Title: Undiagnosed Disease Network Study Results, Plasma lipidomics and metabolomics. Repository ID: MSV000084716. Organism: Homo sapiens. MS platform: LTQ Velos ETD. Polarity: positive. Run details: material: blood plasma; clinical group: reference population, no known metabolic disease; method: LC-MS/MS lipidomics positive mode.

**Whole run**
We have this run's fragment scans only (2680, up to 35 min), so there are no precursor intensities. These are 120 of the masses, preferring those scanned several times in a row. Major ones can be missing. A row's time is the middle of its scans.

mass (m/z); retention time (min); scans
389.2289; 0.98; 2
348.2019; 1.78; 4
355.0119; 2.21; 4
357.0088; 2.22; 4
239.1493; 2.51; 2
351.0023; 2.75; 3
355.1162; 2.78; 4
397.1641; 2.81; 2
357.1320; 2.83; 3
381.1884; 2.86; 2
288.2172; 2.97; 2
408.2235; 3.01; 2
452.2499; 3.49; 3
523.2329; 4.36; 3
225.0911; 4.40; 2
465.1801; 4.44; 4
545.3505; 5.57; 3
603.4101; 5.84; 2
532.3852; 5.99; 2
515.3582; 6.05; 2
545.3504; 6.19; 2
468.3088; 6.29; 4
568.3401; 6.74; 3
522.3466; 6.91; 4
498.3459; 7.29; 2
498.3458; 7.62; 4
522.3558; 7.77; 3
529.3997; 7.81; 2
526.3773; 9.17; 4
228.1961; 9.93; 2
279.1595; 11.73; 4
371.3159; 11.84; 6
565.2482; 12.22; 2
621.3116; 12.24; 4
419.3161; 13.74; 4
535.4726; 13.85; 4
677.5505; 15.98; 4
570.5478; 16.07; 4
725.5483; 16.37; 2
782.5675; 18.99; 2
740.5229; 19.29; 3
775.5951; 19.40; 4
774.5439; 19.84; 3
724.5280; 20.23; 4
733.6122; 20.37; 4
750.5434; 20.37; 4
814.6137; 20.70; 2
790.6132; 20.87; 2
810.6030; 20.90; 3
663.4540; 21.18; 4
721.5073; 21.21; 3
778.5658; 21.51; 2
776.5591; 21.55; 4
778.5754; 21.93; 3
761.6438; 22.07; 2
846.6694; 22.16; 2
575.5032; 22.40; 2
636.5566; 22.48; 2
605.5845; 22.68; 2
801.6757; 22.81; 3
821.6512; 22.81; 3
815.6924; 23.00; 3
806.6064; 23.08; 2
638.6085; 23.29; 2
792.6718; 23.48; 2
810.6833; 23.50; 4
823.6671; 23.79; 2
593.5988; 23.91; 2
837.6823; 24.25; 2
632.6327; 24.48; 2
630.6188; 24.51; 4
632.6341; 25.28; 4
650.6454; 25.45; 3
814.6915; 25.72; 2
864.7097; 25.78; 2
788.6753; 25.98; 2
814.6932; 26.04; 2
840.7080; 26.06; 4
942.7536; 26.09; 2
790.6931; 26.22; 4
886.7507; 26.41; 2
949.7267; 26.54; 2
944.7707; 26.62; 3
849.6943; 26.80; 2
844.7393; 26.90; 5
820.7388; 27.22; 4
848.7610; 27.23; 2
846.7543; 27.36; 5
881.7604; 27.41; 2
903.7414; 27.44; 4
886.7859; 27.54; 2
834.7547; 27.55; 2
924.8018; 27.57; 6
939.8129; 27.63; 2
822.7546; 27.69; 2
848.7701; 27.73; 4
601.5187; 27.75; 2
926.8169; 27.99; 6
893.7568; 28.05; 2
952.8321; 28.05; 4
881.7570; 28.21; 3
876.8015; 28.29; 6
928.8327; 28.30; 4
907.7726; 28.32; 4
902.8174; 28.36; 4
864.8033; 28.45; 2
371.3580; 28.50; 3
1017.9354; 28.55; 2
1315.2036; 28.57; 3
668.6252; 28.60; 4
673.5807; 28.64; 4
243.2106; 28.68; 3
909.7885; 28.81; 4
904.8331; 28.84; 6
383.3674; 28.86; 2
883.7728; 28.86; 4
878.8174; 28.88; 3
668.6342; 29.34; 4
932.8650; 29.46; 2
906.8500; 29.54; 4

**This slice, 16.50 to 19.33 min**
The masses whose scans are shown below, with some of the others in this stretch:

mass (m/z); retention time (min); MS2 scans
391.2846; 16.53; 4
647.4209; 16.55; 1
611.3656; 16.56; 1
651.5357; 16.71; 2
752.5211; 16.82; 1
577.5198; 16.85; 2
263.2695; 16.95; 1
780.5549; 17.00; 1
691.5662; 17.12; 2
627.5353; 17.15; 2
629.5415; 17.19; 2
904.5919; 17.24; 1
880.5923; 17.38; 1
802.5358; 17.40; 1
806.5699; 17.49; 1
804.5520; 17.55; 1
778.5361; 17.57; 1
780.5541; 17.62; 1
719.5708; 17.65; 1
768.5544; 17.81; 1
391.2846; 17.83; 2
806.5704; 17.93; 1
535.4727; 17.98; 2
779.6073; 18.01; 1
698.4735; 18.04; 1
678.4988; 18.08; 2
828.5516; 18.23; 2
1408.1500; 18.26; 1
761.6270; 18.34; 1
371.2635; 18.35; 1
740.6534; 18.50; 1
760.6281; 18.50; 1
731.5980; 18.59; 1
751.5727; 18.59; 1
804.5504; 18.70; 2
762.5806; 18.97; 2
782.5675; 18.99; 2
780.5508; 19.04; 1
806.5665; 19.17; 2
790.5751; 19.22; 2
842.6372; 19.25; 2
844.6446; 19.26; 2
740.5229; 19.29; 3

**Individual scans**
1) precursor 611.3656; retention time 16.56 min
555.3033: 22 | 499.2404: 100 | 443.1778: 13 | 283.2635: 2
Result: Best ion formula, uncertain: C40H52O3P+. (p = 0.66).
Peak assignments: 443.1778 = C28H28O3P+; 499.2404 = C32H36O3P+; 555.3033 = C36H44O3P+ (C4H8 lost)
Candidates for C40H51O3P [M+H]+, with the chance of each: CC(C)(C)c1ccc(OP(Oc2ccc(-c3ccccc3)cc2)Oc2ccc(C(C)(C)C)cc2C(C)(C)C)c(C(C)(C)C)c1 (in silico) (10%); something else (90%)

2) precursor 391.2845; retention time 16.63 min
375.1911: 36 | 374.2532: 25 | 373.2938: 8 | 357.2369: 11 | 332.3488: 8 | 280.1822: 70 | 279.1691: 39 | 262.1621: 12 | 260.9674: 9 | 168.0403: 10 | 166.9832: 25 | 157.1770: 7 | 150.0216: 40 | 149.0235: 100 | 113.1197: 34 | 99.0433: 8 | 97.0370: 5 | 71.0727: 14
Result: Best ion formula, uncertain: C24H39O4+. Some main peaks are unassigned, so the spectrum may be mixed.

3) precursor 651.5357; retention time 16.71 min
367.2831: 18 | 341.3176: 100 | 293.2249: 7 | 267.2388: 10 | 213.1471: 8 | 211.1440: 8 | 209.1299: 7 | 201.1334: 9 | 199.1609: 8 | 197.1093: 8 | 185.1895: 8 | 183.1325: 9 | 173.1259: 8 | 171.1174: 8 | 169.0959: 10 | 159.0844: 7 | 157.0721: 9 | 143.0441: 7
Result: Composition C43H71O4+; not identified further. This scan alone may not settle the call.

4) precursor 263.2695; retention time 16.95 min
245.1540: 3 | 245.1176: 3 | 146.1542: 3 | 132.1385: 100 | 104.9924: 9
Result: Best ion formula, uncertain: C14H35N2O2+. (p = 0.74).
Peak assignments: 132.1385 = C7H18NO+

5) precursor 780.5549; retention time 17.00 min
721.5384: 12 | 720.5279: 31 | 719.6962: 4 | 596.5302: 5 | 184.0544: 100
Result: Best ion formula, uncertain: C44H79NO8P+. This scan alone may not settle the call. Some main peaks are unassigned, so the spectrum may be mixed.

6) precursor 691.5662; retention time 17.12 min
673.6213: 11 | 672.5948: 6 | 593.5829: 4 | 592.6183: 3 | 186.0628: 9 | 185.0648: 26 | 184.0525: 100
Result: Reads as inorganic or metal-containing ion. This scan alone may not settle the call. (p = 0.66)

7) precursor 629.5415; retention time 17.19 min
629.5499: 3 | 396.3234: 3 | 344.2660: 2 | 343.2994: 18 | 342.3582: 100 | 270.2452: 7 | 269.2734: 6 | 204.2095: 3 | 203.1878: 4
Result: Best ion formula, uncertain: C41H71O4+. What was isolated is the M+2 isotope of that ion.

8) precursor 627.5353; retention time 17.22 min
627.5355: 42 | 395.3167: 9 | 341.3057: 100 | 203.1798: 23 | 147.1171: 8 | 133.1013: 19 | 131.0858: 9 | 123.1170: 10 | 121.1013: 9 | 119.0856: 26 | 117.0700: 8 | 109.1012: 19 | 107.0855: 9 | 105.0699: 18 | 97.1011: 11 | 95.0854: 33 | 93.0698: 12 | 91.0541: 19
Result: Best ion formula, uncertain: C41H71O4+.
Peak assignments: 91.0541 = C7H7+; 93.0698 = C7H9+; 95.0854 = C7H11+; 97.1011 = C7H13+; 105.0699 = C8H9+; 107.0855 = C8H11+; 109.1012 = C8H13+; 117.0700 = C9H9+; 119.0856 = C9H11+; 121.1013 = C9H13+; 123.1170 = C9H15+; 131.0858 = C10H11+; 133.1013 = C10H13+; 147.1171 = C11H15+; 203.1798 = C15H23+; 341.3057 = C21H41O3+; 395.3167 = C24H43O4+; 627.5355 = C41H71O4+ (precursor)

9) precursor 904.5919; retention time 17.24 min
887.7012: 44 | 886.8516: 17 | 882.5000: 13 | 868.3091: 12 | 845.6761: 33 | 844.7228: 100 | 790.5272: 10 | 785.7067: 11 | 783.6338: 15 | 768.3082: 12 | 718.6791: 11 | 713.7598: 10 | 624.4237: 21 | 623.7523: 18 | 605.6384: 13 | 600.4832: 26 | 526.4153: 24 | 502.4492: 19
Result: Best ion formula, uncertain: C47H87NO13P+.

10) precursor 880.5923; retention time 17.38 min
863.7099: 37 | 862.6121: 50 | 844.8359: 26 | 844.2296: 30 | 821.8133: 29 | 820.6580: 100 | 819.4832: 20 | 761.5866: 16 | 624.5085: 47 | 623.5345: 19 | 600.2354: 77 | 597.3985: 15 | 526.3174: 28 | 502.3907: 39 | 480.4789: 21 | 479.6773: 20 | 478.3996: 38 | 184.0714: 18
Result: Best ion formula, uncertain: C45H87NO13P+. This scan alone may not settle the call.

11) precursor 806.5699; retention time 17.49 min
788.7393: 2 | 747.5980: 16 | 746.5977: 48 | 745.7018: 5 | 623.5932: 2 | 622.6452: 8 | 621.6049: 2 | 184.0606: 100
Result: Likely formula C46H80NO8P ([M+H]+, ion C46H81NO8P+). (p = 0.75). Class: Glycerophospholipids. This scan alone may not settle the call.
Peak assignments: 184.0606 = C8H10NO4+

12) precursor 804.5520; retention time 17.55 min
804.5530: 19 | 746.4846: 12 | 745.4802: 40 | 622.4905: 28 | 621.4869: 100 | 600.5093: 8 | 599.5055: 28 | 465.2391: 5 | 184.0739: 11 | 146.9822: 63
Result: Likely formula C44H80NO8P ([M+Na]+, ion C44H80NNaO8P+). (p = 0.82).
Peak assignments: 146.9822 = C2H5NaO4P+; 599.5055 = C39H67O4+; 745.4802 = C41H71NaO8P+ (C3H9N lost); 804.5530 = C44H80NNaO8P+ (precursor)

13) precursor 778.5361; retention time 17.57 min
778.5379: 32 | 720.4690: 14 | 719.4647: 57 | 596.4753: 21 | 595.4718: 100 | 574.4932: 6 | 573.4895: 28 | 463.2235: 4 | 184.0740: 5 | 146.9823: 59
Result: Best ion formula, uncertain: C42H78NNaO8P+. (p = 0.51).
Peak assignments: 146.9823 = C2H5NaO4P+; 573.4895 = C37H65O4+; 719.4647 = C39H69NaO8P+ (C3H9N lost); 778.5379 = C42H78NNaO8P+ (precursor)

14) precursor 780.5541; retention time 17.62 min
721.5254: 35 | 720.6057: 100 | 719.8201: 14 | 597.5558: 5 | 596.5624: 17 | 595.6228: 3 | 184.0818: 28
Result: Best ion formula, uncertain: C44H79NO8P+. Some main peaks are unassigned, so the spectrum may be mixed.

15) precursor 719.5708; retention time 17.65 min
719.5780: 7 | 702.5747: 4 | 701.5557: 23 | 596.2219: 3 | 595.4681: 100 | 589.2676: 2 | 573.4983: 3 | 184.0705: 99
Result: Best ion formula, uncertain: C39H80N2O7P+. This scan alone may not settle the call.

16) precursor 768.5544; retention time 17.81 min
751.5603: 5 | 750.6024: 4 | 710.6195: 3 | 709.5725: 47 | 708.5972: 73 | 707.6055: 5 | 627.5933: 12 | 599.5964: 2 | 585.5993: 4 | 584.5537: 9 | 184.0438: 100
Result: Best ion formula, uncertain: C43H79NO8P+.

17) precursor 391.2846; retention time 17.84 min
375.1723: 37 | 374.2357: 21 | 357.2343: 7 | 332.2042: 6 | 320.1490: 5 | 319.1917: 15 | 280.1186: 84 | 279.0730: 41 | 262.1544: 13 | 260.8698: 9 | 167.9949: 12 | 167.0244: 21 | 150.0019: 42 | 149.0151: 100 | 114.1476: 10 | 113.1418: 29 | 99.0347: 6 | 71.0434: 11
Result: Composition C24H39O4+; not identified further. This scan alone may not settle the call. Some main peaks are unassigned, so the spectrum may be mixed.

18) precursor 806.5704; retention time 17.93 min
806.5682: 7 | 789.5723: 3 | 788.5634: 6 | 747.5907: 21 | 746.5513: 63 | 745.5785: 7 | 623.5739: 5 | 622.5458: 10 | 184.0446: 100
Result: Best ion formula, uncertain: C46H81NO8P+. This scan alone may not settle the call.

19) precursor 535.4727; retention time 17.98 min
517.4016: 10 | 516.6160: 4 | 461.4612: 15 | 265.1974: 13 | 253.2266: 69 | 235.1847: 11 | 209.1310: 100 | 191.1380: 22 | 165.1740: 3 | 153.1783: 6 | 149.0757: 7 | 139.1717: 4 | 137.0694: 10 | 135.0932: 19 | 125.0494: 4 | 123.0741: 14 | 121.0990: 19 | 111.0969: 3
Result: Composition C34H63O4+; not identified further. This scan alone may not settle the call.

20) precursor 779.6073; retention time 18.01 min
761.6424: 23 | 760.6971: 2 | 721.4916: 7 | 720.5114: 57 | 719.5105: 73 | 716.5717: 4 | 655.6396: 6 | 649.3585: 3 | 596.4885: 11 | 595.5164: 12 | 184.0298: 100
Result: Best ion formula, uncertain: C43H85N2NaO6P+. This scan alone may not settle the call.

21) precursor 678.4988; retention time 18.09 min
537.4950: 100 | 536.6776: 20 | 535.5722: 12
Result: Reads as inorganic or metal-containing ion. This scan alone may not settle the call. (p = 0.78)

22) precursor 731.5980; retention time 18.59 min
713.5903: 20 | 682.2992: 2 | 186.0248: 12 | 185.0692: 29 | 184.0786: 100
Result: Best ion formula, uncertain: C41H82N2O6P+. What was isolated is the M+2 isotope of that ion.

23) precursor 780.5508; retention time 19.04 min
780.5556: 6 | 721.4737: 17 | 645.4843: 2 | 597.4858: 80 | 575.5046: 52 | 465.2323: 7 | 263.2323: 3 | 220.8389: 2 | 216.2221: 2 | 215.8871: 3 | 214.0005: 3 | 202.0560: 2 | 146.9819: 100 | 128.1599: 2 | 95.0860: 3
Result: Likely formula C42H80NO8P ([M+Na]+, ion C42H80NNaO8P+). (p = 0.83). Class: Glycerophospholipids.
Peak assignments: 146.9819 = C2H5NaO4P+; 575.5046 = C37H67O4+; 780.5556 = C42H80NNaO8P+ (precursor)

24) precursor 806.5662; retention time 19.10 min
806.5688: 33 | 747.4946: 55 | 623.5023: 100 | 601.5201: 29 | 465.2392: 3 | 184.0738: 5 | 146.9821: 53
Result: Probably PC 36:3, C44H82NO8P, as [M+Na]+. (p = 0.83).
Peak assignments: 146.9821 = C2H5NaO4P+; 601.5201 = C39H69O4+; 747.4946 = C41H73NaO8P+ (C3H9N lost); 806.5688 = C44H82NNaO8P+ (precursor)

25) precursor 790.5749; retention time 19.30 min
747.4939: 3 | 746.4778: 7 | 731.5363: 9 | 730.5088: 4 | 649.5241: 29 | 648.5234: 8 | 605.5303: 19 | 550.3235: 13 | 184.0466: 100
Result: Best ion formula, uncertain: C46H81NO7P+. This scan alone may not settle the call.

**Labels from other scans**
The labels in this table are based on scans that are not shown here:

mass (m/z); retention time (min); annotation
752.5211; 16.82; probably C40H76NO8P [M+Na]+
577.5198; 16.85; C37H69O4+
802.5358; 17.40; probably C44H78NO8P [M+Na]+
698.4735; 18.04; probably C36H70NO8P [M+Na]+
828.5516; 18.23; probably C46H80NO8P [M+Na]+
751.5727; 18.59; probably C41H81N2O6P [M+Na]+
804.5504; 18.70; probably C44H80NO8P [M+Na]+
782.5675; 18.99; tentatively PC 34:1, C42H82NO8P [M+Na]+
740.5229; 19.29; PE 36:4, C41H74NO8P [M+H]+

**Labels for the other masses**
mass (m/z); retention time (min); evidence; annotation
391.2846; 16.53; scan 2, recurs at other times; tentatively C24H39O4+ (the spectrum may be mixed) (perhaps background, or a peak's tail)
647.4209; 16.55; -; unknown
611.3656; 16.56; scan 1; tentatively C40H52O3P+
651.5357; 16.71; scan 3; probably C43H71O4+
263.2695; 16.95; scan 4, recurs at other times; tentatively C14H35N2O2+ (perhaps background, or a peak's tail)
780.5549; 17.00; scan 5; tentatively C44H79NO8P+ (the spectrum may be mixed)
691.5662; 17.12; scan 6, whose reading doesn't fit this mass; unknown
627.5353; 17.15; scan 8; tentatively C41H71O4+
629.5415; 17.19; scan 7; perhaps an isotope peak of C41H71O4+
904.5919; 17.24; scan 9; tentatively C47H87NO13P+
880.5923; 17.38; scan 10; tentatively C45H87NO13P+
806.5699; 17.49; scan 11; probably C46H80NO8P [M+H]+
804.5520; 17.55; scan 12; probably C44H80NO8P [M+Na]+
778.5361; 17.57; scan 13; tentatively C42H78NNaO8P+
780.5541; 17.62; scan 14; tentatively C44H79NO8P+ (the spectrum may be mixed)
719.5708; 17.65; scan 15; tentatively C39H80N2O7P+
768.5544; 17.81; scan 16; tentatively C43H79NO8P+
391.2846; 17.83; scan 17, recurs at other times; probably C24H39O4+ (the spectrum may be mixed) (perhaps background, or a peak's tail)
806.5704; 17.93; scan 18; tentatively C46H81NO8P+
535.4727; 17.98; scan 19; probably C34H63O4+
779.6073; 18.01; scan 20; tentatively C43H85N2NaO6P+
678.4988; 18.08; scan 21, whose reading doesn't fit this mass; unknown
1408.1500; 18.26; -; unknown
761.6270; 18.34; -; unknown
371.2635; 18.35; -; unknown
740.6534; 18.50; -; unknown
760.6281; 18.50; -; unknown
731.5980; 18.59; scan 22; perhaps an isotope peak of C41H82N2O6P+
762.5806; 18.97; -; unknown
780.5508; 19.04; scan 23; probably C42H80NO8P [M+Na]+
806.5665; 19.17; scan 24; likely PC 36:3, C44H82NO8P [M+Na]+
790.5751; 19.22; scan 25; tentatively C46H81NO7P+
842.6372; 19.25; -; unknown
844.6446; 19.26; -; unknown